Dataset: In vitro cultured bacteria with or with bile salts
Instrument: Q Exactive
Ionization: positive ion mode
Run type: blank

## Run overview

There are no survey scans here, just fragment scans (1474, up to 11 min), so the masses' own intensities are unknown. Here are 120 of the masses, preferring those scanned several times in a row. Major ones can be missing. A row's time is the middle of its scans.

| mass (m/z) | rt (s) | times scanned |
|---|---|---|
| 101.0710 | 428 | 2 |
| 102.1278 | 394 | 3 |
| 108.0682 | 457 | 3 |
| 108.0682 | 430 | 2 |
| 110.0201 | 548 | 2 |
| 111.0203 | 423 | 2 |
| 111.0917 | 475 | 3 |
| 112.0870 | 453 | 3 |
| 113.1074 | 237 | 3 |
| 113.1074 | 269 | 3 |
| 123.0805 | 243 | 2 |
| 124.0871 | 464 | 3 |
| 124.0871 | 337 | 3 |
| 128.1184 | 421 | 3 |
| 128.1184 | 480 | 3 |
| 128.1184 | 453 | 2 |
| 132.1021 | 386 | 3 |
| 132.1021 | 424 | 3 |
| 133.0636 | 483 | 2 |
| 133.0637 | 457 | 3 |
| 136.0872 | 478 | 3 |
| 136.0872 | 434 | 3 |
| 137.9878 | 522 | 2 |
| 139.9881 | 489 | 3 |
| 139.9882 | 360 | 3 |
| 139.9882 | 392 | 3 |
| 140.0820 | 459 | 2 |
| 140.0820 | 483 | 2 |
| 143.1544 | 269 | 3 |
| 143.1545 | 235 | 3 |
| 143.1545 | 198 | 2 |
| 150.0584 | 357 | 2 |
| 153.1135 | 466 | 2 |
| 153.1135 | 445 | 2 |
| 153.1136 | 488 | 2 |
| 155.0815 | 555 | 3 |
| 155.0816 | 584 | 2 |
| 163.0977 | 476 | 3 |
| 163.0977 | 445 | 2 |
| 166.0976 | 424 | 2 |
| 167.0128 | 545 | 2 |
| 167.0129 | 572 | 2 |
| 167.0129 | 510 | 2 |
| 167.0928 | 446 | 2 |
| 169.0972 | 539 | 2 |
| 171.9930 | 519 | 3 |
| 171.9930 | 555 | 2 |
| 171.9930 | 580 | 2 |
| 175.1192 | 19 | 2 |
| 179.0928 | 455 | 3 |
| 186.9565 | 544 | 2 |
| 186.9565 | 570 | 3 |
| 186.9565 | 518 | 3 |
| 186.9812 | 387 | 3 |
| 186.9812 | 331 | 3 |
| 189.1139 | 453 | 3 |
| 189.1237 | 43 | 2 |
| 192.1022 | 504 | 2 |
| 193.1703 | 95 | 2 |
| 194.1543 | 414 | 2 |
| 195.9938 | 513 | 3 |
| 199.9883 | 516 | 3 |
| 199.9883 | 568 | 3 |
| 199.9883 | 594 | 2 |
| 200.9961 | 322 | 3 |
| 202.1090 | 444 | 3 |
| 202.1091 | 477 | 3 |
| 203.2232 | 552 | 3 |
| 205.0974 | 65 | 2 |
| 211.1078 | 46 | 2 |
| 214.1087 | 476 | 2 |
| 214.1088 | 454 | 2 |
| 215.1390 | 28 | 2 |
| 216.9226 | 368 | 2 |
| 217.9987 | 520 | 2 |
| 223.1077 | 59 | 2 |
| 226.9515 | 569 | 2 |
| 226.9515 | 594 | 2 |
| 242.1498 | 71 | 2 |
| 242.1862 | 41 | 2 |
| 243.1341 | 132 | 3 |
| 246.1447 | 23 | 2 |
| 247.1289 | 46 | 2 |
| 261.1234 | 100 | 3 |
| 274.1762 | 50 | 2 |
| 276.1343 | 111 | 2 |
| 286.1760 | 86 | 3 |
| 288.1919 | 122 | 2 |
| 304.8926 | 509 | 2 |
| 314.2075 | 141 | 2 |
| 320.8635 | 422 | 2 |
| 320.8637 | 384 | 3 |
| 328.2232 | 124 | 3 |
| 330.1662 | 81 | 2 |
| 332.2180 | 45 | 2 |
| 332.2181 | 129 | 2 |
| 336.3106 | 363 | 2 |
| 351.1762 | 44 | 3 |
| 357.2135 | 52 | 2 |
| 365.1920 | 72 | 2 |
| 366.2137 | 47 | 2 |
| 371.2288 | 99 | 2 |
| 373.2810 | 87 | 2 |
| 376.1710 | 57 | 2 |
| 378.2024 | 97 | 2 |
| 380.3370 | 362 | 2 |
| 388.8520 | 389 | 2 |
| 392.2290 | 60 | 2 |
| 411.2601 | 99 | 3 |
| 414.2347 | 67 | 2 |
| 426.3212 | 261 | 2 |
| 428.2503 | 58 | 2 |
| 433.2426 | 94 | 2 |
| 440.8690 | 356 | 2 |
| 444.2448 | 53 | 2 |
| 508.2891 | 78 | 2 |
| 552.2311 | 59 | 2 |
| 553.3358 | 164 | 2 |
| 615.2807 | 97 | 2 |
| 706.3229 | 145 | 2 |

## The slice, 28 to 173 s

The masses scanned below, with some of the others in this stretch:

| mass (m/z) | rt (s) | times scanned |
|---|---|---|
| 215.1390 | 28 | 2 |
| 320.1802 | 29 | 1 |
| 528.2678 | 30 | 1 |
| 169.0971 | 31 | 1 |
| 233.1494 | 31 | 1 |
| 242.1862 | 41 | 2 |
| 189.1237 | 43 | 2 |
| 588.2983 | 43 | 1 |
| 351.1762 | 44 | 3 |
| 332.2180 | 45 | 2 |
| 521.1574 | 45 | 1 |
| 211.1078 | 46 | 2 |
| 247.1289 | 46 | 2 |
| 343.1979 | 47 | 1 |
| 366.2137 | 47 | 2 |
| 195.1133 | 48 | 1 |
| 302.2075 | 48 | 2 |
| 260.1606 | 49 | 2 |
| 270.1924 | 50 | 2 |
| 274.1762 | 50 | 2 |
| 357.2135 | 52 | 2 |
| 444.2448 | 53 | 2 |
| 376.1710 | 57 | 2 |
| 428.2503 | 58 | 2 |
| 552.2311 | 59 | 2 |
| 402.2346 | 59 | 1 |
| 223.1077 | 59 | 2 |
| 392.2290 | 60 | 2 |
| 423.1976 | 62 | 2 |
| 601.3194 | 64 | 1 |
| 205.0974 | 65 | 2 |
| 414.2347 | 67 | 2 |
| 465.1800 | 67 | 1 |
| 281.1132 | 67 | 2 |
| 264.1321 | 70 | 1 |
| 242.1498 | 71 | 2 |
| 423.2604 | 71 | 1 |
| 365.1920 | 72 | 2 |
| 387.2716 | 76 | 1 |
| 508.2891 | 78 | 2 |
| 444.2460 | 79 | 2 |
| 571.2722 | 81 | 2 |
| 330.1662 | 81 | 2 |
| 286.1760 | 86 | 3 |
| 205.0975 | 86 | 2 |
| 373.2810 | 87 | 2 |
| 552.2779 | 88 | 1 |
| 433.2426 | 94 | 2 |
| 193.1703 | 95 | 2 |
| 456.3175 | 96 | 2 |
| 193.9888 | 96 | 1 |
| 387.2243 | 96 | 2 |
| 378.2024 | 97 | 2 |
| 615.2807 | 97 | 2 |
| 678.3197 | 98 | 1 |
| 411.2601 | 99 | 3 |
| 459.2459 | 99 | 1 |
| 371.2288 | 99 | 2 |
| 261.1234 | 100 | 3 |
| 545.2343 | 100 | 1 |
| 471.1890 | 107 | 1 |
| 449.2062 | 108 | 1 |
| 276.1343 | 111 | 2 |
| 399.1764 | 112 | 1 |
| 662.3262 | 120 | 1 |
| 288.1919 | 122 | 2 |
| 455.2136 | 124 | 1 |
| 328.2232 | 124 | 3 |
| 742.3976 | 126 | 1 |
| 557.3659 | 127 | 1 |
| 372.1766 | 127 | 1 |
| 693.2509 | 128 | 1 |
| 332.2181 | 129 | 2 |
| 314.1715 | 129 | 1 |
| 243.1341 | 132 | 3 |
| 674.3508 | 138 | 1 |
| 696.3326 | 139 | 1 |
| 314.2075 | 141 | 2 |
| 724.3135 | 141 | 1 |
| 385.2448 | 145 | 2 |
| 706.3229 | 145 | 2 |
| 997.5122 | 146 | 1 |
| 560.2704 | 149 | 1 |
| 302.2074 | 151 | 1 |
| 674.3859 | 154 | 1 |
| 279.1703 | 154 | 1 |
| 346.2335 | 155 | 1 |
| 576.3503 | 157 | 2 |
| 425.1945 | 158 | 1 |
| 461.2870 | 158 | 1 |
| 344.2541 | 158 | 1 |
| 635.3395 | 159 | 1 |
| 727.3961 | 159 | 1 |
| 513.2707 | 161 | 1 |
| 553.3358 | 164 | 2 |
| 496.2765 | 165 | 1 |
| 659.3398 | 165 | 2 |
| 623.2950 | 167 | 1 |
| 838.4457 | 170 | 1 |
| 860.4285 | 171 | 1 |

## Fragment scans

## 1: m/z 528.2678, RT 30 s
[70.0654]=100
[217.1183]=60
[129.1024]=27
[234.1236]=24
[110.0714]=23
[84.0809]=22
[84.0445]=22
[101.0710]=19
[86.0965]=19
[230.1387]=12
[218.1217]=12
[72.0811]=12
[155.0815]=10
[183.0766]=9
By mass alone: 129.1024 C6H13N2O+, 110.0714 C5H8N3+, 84.0809 C5H10N+, 84.0445 C4H6NO+, 70.0654 C4H8N+. Possible markers: 110.0714 (histidine immonium), 84.0809 (lysine or pipecolate immonium), 84.0445 (glutamate or glutamine fragment).

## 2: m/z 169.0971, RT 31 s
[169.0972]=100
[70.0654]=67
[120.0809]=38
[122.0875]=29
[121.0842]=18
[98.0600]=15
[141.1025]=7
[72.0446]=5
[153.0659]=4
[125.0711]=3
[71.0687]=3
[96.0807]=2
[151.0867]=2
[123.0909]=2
Likely formula C8H12N2O2 ([M+H]+, ion C8H13N2O2+).

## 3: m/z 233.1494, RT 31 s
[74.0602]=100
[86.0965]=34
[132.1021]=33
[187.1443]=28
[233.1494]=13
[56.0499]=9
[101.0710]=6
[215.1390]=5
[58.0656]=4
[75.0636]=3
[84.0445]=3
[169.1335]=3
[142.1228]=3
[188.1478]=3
Likely formula C10H20N2O4 ([M+H]+, ion C10H21N2O4+). Likely class: Carboxylic acids and derivatives.

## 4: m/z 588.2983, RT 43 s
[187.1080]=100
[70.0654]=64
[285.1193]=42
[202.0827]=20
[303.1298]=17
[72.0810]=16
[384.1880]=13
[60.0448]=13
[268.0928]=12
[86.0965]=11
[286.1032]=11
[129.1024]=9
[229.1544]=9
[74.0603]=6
Tentative composition C24H42N7O10+.

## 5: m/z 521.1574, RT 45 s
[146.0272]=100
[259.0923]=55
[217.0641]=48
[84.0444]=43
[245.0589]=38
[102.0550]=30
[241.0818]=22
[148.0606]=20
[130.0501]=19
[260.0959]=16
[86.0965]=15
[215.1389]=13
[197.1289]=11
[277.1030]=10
By mass alone: 148.0606 C5H10NO4+, 130.0501 C5H8NO3+, 102.0550 C4H8NO2+, 86.0965 C5H12N+, 84.0444 C4H6NO+. Possible markers: 84.0444 (glutamate or glutamine fragment).

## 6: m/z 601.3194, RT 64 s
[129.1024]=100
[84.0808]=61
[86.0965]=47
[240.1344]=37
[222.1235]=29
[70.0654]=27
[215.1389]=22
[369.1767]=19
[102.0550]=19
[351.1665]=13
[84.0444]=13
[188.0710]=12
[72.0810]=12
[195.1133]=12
Likely formula C26H44N6O10 ([M+H]+, ion C26H45N6O10+). Likely class: Polypeptides.
Ranked candidates for C26H44N6O10 [M+H]+: CCC(C)C(NC(=O)C(CCC(=O)O)NC(=O)C(CCCCN)NC(=O)C1CCC(=O)N1)C(=O)NC(C(=O)O)C(C)O (in silico): 0.12 | not listed: 0.88

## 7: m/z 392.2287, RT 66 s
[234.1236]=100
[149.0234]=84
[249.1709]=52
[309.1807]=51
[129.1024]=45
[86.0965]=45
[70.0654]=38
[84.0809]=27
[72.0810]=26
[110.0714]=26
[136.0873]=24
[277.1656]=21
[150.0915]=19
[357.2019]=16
Tentative composition C17H31N5NaO4+. Another ion of the same compound would help confirm this.

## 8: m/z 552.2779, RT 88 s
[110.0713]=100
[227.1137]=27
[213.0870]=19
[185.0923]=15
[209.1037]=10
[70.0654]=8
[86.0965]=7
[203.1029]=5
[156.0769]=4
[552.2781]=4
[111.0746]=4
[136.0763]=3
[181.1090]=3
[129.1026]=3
Tentative composition C24H38N7O8+. Likely class: Polypeptides.

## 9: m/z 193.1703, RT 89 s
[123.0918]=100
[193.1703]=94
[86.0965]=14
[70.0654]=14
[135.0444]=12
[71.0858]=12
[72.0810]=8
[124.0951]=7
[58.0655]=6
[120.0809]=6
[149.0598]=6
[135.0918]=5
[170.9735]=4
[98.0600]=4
Tentative composition C12H21N2+. This spectrum alone may not be enough to confirm it.

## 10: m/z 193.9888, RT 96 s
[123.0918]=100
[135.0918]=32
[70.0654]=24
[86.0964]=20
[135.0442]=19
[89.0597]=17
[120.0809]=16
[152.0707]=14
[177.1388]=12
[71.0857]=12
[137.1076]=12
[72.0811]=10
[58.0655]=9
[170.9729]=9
Unknown.

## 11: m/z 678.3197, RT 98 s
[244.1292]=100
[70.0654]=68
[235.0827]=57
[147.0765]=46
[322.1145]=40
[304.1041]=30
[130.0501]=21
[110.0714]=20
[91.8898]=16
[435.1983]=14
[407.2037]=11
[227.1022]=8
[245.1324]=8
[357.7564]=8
Tentative composition C29H44N9O10+. Likely class: Polypeptides.

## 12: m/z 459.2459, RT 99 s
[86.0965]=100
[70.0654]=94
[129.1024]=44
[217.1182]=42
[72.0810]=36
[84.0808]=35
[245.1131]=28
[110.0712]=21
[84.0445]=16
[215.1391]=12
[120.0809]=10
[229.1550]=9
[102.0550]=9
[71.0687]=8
Tentative composition C20H35N4O8+.

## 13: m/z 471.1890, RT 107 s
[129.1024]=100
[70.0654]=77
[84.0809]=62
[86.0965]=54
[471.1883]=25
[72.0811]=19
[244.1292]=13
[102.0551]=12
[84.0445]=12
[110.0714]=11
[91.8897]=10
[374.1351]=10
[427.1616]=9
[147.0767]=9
Likely formula C18H32N4O7S ([M+Na]+, ion C18H32N4NaO7S+). Likely class: Carboxylic acids and derivatives. Another ion of the same compound would help confirm this.

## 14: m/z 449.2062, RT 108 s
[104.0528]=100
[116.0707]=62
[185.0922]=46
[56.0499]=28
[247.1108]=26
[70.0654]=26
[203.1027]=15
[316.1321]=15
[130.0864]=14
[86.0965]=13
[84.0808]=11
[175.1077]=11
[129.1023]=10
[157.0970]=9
Appears at about the same time as scan 13, and the two masses fit one molecule, C18H32N4O7S, as [M+Na]+ there and [M+H]+ here. [M+H]+ of C18H32N4O7S; a weak lead is CSCCC(NC(=O)C(NC(=O)C(N)C(C)O)C(C)O)C(=O)N1CCCC1C(=O)O or something close to it. Likely class: Carboxylic acids and derivatives.

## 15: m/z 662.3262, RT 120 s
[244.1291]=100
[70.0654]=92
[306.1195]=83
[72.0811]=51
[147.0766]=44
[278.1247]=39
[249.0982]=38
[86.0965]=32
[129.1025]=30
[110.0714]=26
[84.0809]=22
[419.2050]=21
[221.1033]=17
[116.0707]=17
Likely formula C29H43N9O9 ([M+H]+, ion C29H44N9O9+). Likely class: Polypeptides.
Ranked candidates for C29H43N9O9 [M+H]+: CCC(C)C(NC(=O)CNC(=O)C(Cc1cnc[nH]1)NC(=O)C1CCC(=O)N1)C(=O)N1CCCC1C(=O)NC(CCC(N)=O)C(=O)O (in silico): 0.08 | CC(C)CC(NC(=O)CNC(=O)C(Cc1cnc[nH]1)NC(=O)C1CCC(=O)N1)C(=O)N1CCCC1C(=O)NC(CCC(N)=O)C(=O)O (in silico): 0.03 | not listed: 0.89

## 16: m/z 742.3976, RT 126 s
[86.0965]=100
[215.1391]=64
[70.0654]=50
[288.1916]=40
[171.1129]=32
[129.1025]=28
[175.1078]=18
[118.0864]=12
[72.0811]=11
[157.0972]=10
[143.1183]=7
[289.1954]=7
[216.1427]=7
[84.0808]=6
Tentative composition C33H56N7O12+. This spectrum alone may not be enough to confirm it.
Ranked candidates for C33H55N7O12 [M+H]+: CCC(C)C(NC(=O)C(CCC(=O)O)NC(=O)CNC(=O)C1CCCN1C(=O)C(N)C(C)C)C(=O)NC(C(=O)NC(CCC(=O)O)C(=O)O)C(C)C: 0.18 | not listed: 0.82

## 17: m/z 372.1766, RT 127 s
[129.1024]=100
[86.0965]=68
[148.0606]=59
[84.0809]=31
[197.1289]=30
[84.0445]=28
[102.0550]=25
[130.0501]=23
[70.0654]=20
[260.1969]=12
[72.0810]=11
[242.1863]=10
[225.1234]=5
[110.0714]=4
Likely formula C16H25N3O7 ([M+H]+, ion C16H26N3O7+). Likely class: Polypeptides.
Ranked candidates: CC(C)CC(NC(=O)C1CCC(=O)N1)C(=O)NC(CCC(=O)O)C(=O)O as [M+H]+ (in silico): 0.15 | Glu-Leu-Glu, CC(C)CC(NC(=O)C(N)CCC(=O)O)C(=O)NC(CCC(=O)O)C(=O)O as [M+H-H2O]+: 0.10 | not listed: 0.75

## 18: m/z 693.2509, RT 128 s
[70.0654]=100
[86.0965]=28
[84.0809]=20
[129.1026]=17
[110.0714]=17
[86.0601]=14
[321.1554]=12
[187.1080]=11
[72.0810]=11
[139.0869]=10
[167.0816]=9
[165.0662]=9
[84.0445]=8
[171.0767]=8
Tentative formulas, best first: C33H37N6O11+ 0.11. By mass alone: 129.1026 C6H13N2O+, 110.0714 C5H8N3+, 86.0965 C5H12N+, 84.0809 C5H10N+, 70.0654 C4H8N+. Possible markers: 110.0714 (histidine immonium), 86.0965 (leucine or isoleucine immonium), 84.0809 (lysine or pipecolate immonium).

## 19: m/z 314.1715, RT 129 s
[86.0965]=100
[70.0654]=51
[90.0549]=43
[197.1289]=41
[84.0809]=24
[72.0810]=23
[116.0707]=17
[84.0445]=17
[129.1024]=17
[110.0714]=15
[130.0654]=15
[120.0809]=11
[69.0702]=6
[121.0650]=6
Tentative composition C14H24N3O5+.

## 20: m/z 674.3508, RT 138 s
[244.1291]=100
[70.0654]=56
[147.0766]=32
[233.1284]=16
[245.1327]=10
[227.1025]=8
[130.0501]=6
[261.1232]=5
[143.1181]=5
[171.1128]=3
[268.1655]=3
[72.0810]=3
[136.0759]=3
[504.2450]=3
[M+H]+ of C32H47N7O9; a weak lead is CC(N)C(=O)NC(C(=O)N1CCCC1C(=O)NC(Cc1ccc(O)cc1)C(=O)N1CCCC1C(=O)NC(CCC(N)=O)C(=O)O)C(C)C or something close to it. Likely class: Carboxylic acids and derivatives.

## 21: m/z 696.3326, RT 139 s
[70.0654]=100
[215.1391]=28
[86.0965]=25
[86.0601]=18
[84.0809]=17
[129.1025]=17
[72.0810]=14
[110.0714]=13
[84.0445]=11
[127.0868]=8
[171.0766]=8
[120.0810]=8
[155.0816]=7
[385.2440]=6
Elutes with scan 20, and together they fit one molecule, C32H47N7O9, as [M+H]+ there and [M+Na]+ here. That would make the ion C32H47N7NaO9+.
Ranked candidates for C32H47N7O9 [M+Na]+: CC(N)C(=O)NC(C(=O)N1CCCC1C(=O)NC(Cc1ccc(O)cc1)C(=O)N1CCCC1C(=O)NC(CCC(N)=O)C(=O)O)C(C)C: 0.10 | CCC(C)C(NC(=O)CN)C(=O)N1CCCC1C(=O)NC(Cc1ccc(O)cc1)C(=O)N1CCCC1C(=O)NC(CCC(N)=O)C(=O)O (in silico): 0.03 | not listed: 0.87

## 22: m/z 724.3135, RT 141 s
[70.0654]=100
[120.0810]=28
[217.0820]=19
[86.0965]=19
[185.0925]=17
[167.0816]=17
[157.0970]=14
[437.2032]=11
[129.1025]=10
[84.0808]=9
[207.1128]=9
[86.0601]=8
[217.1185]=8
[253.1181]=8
Likely formula C31H45N7O13 ([M+H]+, ion C31H46N7O13+). Likely class: Polypeptides.
Ranked candidates for C31H45N7O13 [M+H]+: CC(NC(=O)C(CC(=O)O)NC(=O)C(N)C(C)O)C(=O)N1CCCC1C(=O)NC(CO)C(=O)NC(Cc1ccccc1)C(=O)NC(CO)C(=O)O (in silico): 0.20 | not listed: 0.80

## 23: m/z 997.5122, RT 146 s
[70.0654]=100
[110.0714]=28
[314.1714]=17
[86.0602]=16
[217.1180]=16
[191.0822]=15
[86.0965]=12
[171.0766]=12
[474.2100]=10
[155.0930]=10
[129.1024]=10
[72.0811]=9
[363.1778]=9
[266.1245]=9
By mass alone: 171.0766 C7H11N2O3+, 110.0714 C5H8N3+, 86.0965 C5H12N+, 86.0602 C4H8NO+, 70.0654 C4H8N+. Possible markers: 110.0714 (histidine immonium), 70.0654 (proline immonium).

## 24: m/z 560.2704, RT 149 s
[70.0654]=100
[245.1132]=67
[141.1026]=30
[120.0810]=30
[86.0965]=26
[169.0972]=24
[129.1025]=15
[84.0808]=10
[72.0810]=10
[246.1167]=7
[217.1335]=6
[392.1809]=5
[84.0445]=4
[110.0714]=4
Likely CC(N)C(=O)N1CCCC1C(=O)NC(Cc1ccccc1)C(=O)N1CCCC1C(=O)NC(CCC(=O)O)C(=O)O or a close isomer (C27H37N5O8, [M+H]+). Likely class: Polypeptides.

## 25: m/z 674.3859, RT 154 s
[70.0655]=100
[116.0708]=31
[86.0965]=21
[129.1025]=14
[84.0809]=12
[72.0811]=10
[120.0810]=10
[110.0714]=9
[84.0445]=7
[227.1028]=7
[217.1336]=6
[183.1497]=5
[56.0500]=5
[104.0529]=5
Likely formula C31H53N7O8 ([M+Na]+, ion C31H53N7NaO8+). A better scan would help confirm this.

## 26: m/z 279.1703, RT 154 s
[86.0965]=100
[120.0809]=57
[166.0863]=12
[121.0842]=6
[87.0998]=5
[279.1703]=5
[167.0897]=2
[M+H]+ of C15H22N2O3; a weak lead is H-Leu-Phe-OH, CC(C)CC(N)C(=O)NC(Cc1ccccc1)C(=O)O or something close to it. Likely class: Carboxylic acids and derivatives.

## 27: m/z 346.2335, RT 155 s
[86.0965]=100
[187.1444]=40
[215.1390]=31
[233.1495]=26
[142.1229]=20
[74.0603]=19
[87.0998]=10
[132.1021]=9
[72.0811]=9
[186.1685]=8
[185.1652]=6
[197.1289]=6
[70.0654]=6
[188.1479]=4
Likely formula C16H31N3O5 ([M+H]+, ion C16H32N3O5+). Likely class: Polypeptides.
Ranked candidates for C16H31N3O5 [M+H]+: Thr-Ile-Ile, CCC(C)C(NC(=O)C(NC(=O)C(N)C(C)O)C(C)CC)C(=O)O: 0.13 | Thr-Ile-Leu, CCC(C)C(NC(=O)C(N)C(C)O)C(=O)NC(CC(C)C)C(=O)O: 0.07 | Thr-Leu-Ile, CCC(C)C(NC(=O)C(CC(C)C)NC(=O)C(N)C(C)O)C(=O)O: 0.05 | not listed: 0.75

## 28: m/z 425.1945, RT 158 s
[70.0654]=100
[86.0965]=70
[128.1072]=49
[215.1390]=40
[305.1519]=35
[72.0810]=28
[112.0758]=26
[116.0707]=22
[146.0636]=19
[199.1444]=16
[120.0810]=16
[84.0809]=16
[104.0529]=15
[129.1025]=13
Likely formula C17H32N2O8S ([M+H]+, ion C17H33N2O8S+). A better scan would help confirm this.

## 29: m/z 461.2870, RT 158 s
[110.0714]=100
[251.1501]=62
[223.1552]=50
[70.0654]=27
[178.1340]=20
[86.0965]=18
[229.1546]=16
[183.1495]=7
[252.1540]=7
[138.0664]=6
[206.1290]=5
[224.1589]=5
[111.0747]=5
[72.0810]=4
Tentative composition C23H37N6O4+. Another ion of the same compound would help confirm this.

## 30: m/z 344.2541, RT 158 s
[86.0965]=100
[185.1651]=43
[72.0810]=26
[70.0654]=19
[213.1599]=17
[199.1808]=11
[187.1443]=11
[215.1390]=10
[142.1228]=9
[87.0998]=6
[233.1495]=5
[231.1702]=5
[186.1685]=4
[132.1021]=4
Likely formula C17H33N3O4 ([M+H]+, ion C17H34N3O4+). Likely class: Polypeptides.
Ranked candidates for C17H33N3O4 [M+H]+: Val-Ile-Ile, CCC(C)C(NC(=O)C(NC(=O)C(N)C(C)C)C(C)CC)C(=O)O: 0.06 | Val-Ile-Leu, CCC(C)C(NC(=O)C(N)C(C)C)C(=O)NC(CC(C)C)C(=O)O: 0.04 | Val-Leu-Ile, CCC(C)C(NC(=O)C(CC(C)C)NC(=O)C(N)C(C)C)C(=O)O: 0.03 | not listed: 0.87

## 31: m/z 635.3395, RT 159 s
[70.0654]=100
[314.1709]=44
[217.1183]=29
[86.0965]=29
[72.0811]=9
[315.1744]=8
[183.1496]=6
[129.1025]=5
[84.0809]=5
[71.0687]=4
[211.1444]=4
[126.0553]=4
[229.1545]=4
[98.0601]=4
Tentative composition C30H47N6O9+.

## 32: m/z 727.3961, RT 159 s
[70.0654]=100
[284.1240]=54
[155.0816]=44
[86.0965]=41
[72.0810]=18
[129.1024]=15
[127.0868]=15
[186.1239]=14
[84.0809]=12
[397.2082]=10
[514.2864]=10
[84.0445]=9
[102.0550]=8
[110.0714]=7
Tentative composition C32H55N8O11+.

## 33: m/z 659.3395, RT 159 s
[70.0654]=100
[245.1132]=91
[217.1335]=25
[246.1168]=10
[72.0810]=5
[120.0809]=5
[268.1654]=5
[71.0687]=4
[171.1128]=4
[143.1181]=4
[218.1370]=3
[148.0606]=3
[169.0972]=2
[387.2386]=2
Likely CC(NC(=O)C(N)C(C)C)C(=O)N1CCCC1C(=O)NC(Cc1ccccc1)C(=O)N1CCCC1C(=O)NC(CCC(=O)O)C(=O)O or a close isomer (C32H46N6O9, [M+H]+). Likely class: Carboxylic acids and derivatives.

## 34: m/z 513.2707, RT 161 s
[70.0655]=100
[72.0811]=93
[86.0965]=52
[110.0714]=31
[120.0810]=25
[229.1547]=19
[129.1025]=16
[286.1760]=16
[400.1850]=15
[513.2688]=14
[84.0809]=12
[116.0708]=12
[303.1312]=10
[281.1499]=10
Likely formula C25H38N4O6 ([M+Na]+, ion C25H38N4NaO6+). Another ion of the same compound would help confirm this.

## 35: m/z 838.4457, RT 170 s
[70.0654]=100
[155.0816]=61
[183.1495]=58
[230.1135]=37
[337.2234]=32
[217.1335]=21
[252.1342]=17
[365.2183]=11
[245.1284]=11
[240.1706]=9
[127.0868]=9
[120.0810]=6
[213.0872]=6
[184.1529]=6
[M+H]+ of C41H59N9O10; a weak lead is CCC(C)C(NC(=O)C1CCCN1C(=O)CNC(=O)C1CCCN1C(=O)C(Cc1ccccc1)NC(=O)C1CCCN1)C(=O)N1CCCC1C(=O)NC(CC(N)=O)C(=O)O or something close to it. Likely class: Peptidomimetics.
Ranked candidates for C41H59N9O10 [M+H]+: CCC(C)C(NC(=O)C1CCCN1C(=O)CNC(=O)C1CCCN1C(=O)C(Cc1ccccc1)NC(=O)C1CCCN1)C(=O)N1CCCC1C(=O)NC(CC(N)=O)C(=O)O: 0.42 | CC(C)CC(NC(=O)C1CCCN1C(=O)CNC(=O)C1CCCN1C(=O)C(Cc1ccccc1)NC(=O)C1CCCN1)C(=O)N1CCCC1C(=O)NC(CC(N)=O)C(=O)O (in silico): 0.03 | not listed: 0.55

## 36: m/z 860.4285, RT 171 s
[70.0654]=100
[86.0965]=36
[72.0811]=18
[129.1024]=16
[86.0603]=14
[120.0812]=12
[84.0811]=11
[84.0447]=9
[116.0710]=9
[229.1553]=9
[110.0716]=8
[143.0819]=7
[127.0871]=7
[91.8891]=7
Elutes with scan 35, and together they fit one molecule, C41H59N9O10, as [M+H]+ there and [M+Na]+ here. That would make the ion C41H59N9NaO10+.

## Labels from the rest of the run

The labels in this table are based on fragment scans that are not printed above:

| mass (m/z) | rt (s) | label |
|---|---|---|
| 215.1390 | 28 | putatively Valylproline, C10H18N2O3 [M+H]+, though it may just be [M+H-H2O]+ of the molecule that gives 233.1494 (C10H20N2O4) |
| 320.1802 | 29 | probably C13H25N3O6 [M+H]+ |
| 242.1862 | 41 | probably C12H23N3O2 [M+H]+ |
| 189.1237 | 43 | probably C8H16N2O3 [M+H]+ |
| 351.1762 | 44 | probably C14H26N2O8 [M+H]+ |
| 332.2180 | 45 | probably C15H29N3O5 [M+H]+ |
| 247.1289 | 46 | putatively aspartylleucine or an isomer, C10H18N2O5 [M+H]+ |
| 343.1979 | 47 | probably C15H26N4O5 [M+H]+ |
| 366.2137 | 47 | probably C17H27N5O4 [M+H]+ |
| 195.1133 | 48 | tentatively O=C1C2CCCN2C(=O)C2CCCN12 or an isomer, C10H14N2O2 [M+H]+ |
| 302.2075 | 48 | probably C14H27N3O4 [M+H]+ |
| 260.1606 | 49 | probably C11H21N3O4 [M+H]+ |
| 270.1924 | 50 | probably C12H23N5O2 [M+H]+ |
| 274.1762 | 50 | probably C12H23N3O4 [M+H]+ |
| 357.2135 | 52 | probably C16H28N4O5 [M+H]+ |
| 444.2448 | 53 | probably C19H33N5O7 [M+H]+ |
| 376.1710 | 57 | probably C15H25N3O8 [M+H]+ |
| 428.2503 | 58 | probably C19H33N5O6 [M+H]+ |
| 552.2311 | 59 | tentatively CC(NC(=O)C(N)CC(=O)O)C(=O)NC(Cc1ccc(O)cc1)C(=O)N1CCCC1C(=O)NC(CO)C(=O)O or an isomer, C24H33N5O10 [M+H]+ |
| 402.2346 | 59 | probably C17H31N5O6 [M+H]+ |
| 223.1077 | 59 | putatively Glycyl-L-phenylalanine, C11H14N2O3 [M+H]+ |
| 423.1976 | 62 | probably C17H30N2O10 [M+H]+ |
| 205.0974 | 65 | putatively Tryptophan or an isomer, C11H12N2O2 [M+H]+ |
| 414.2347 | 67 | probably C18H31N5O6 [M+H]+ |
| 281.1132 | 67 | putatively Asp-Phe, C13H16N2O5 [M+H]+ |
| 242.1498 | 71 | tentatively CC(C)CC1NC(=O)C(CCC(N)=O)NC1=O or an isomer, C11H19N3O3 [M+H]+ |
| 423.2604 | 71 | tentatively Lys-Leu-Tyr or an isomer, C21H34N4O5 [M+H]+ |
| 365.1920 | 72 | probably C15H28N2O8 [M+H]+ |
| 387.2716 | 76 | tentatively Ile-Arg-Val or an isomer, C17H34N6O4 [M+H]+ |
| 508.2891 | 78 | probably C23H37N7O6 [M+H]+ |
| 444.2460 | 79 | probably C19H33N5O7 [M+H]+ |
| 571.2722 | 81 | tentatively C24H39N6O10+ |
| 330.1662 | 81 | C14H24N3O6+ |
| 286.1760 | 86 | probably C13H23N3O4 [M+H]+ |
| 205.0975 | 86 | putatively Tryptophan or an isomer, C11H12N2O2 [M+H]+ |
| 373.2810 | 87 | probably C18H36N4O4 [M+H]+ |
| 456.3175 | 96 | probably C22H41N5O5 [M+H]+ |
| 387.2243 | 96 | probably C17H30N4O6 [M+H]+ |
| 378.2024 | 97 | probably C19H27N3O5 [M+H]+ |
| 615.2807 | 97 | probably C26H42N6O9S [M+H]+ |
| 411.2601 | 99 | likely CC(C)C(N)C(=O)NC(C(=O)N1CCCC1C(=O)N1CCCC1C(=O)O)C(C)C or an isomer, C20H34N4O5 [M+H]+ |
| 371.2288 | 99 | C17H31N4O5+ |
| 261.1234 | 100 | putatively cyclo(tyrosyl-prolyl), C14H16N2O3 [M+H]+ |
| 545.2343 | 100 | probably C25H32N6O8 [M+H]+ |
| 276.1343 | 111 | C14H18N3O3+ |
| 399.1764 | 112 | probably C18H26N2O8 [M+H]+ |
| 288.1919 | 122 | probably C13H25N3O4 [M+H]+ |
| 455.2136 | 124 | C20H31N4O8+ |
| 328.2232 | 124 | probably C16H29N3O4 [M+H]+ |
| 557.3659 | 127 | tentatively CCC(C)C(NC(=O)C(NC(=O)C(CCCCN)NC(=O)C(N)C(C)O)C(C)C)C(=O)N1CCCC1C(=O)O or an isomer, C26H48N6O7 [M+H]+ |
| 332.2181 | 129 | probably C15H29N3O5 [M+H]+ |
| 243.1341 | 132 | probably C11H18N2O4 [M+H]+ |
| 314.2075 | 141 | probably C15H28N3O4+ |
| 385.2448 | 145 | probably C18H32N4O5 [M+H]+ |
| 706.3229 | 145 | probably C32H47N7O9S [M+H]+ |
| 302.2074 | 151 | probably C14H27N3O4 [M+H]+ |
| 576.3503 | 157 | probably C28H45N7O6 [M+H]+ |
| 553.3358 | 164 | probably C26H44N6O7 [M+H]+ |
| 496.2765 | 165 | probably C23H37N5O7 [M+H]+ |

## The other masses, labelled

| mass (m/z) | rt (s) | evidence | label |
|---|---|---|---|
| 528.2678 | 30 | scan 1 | not assigned |
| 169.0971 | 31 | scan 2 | probably C8H12N2O2 [M+H]+ |
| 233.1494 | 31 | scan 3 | probably C10H20N2O4 [M+H]+ |
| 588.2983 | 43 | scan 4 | tentatively C24H42N7O10+ |
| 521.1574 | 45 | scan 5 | not assigned |
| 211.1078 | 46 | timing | probably [M+H-2H2O]+ of the molecule that gives 247.1289 (putatively aspartylleucine or an isomer) |
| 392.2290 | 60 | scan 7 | tentatively C17H31N5NaO4+ |
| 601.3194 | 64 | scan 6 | probably C26H44N6O10 [M+H]+ |
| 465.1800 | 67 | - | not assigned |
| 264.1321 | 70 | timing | probably [M+Na]+ of the molecule that gives 242.1498 (tentatively CC(C)CC1NC(=O)C(CCC(N)=O)NC1=O or an isomer) |
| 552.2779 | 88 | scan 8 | tentatively C24H38N7O8+ |
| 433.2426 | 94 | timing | probably [M+Na]+ of the molecule that gives 411.2601 (C20H34N4O5) |
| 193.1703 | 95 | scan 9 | tentatively C12H21N2+ |
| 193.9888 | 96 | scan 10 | not assigned |
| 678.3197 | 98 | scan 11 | tentatively C29H44N9O10+ |
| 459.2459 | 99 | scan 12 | tentatively C20H35N4O8+ |
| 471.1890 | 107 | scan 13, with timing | probably [M+Na]+ of the molecule that gives 449.2062 (C18H32N4O7S) |
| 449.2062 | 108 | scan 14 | tentatively CSCCC(NC(=O)C(NC(=O)C(N)C(C)O)C(C)O)C(=O)N1CCCC1C(=O)O or an isomer, C18H32N4O7S [M+H]+ |
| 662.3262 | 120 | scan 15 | probably C29H43N9O9 [M+H]+ |
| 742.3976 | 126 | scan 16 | tentatively C33H56N7O12+ |
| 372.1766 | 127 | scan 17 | probably C16H25N3O7 [M+H]+ |
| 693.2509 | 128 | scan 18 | not assigned |
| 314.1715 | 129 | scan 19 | tentatively C14H24N3O5+ |
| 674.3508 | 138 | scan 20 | tentatively CC(N)C(=O)NC(C(=O)N1CCCC1C(=O)NC(Cc1ccc(O)cc1)C(=O)N1CCCC1C(=O)NC(CCC(N)=O)C(=O)O)C(C)C or an isomer, C32H47N7O9 [M+H]+ |
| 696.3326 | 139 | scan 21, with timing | probably [M+Na]+ of the molecule that gives 674.3508 (C32H47N7O9) |
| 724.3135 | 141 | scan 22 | probably C31H45N7O13 [M+H]+ |
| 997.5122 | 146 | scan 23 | not assigned |
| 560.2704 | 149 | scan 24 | likely CC(N)C(=O)N1CCCC1C(=O)NC(Cc1ccccc1)C(=O)N1CCCC1C(=O)NC(CCC(=O)O)C(=O)O or an isomer, C27H37N5O8 [M+H]+ |
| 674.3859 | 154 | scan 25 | probably C31H53N7O8 [M+Na]+ |
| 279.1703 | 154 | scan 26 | tentatively H-Leu-Phe-OH or an isomer, C15H22N2O3 [M+H]+ |
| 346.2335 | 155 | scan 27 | probably C16H31N3O5 [M+H]+ |
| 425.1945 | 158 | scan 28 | probably C17H32N2O8S [M+H]+ |
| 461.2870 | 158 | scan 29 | tentatively C23H37N6O4+ |
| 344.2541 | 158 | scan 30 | probably C17H33N3O4 [M+H]+ |
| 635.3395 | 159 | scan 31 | tentatively C30H47N6O9+ |
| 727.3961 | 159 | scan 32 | tentatively C32H55N8O11+ |
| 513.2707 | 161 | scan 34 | probably C25H38N4O6 [M+Na]+ |
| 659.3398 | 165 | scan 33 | likely CC(NC(=O)C(N)C(C)C)C(=O)N1CCCC1C(=O)NC(Cc1ccccc1)C(=O)N1CCCC1C(=O)NC(CCC(=O)O)C(=O)O or an isomer, C32H46N6O9 [M+H]+ |
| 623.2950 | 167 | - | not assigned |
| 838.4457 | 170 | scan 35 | tentatively CCC(C)C(NC(=O)C1CCCN1C(=O)CNC(=O)C1CCCN1C(=O)C(Cc1ccccc1)NC(=O)C1CCCN1)C(=O)N1CCCC1C(=O)NC(CC(N)=O)C(=O)O or an isomer, C41H59N9O10 [M+H]+ |
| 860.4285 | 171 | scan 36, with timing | probably [M+Na]+ of the molecule that gives 838.4457 (C41H59N9O10) |

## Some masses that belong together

- At 46 s, 2 masses probably come from one molecule, putatively aspartylleucine or an isomer (C10H18N2O5): 247.1289 [M+H]+ and 211.1078 [M+H-2H2O]+.
- At 71 s, 2 masses probably come from one molecule, tentatively CC(C)CC1NC(=O)C(CCC(N)=O)NC1=O or an isomer (C11H19N3O3): 242.1498 [M+H]+ and 264.1321 [M+Na]+.
- At 99 s, 2 masses probably come from one molecule, likely CC(C)C(N)C(=O)NC(C(=O)N1CCCC1C(=O)N1CCCC1C(=O)O)C(C)C or an isomer (C20H34N4O5): 411.2601 [M+H]+ and 433.2426 [M+Na]+.
- At 108 s, 2 masses probably come from one molecule, tentatively CSCCC(NC(=O)C(NC(=O)C(N)C(C)O)C(C)O)C(=O)N1CCCC1C(=O)O or an isomer (C18H32N4O7S): 449.2062 [M+H]+ and 471.1890 [M+Na]+.
- At 138 s, 2 masses probably come from one molecule, tentatively CC(N)C(=O)NC(C(=O)N1CCCC1C(=O)NC(Cc1ccc(O)cc1)C(=O)N1CCCC1C(=O)NC(CCC(N)=O)C(=O)O)C(C)C or an isomer (C32H47N7O9): 674.3508 [M+H]+ and 696.3326 [M+Na]+.
- At 170 s, 2 masses probably come from one molecule, tentatively CCC(C)C(NC(=O)C1CCCN1C(=O)CNC(=O)C1CCCN1C(=O)C(Cc1ccccc1)NC(=O)C1CCCN1)C(=O)N1CCCC1C(=O)NC(CC(N)=O)C(=O)O or an isomer (C41H59N9O10): 838.4457 [M+H]+ and 860.4285 [M+Na]+.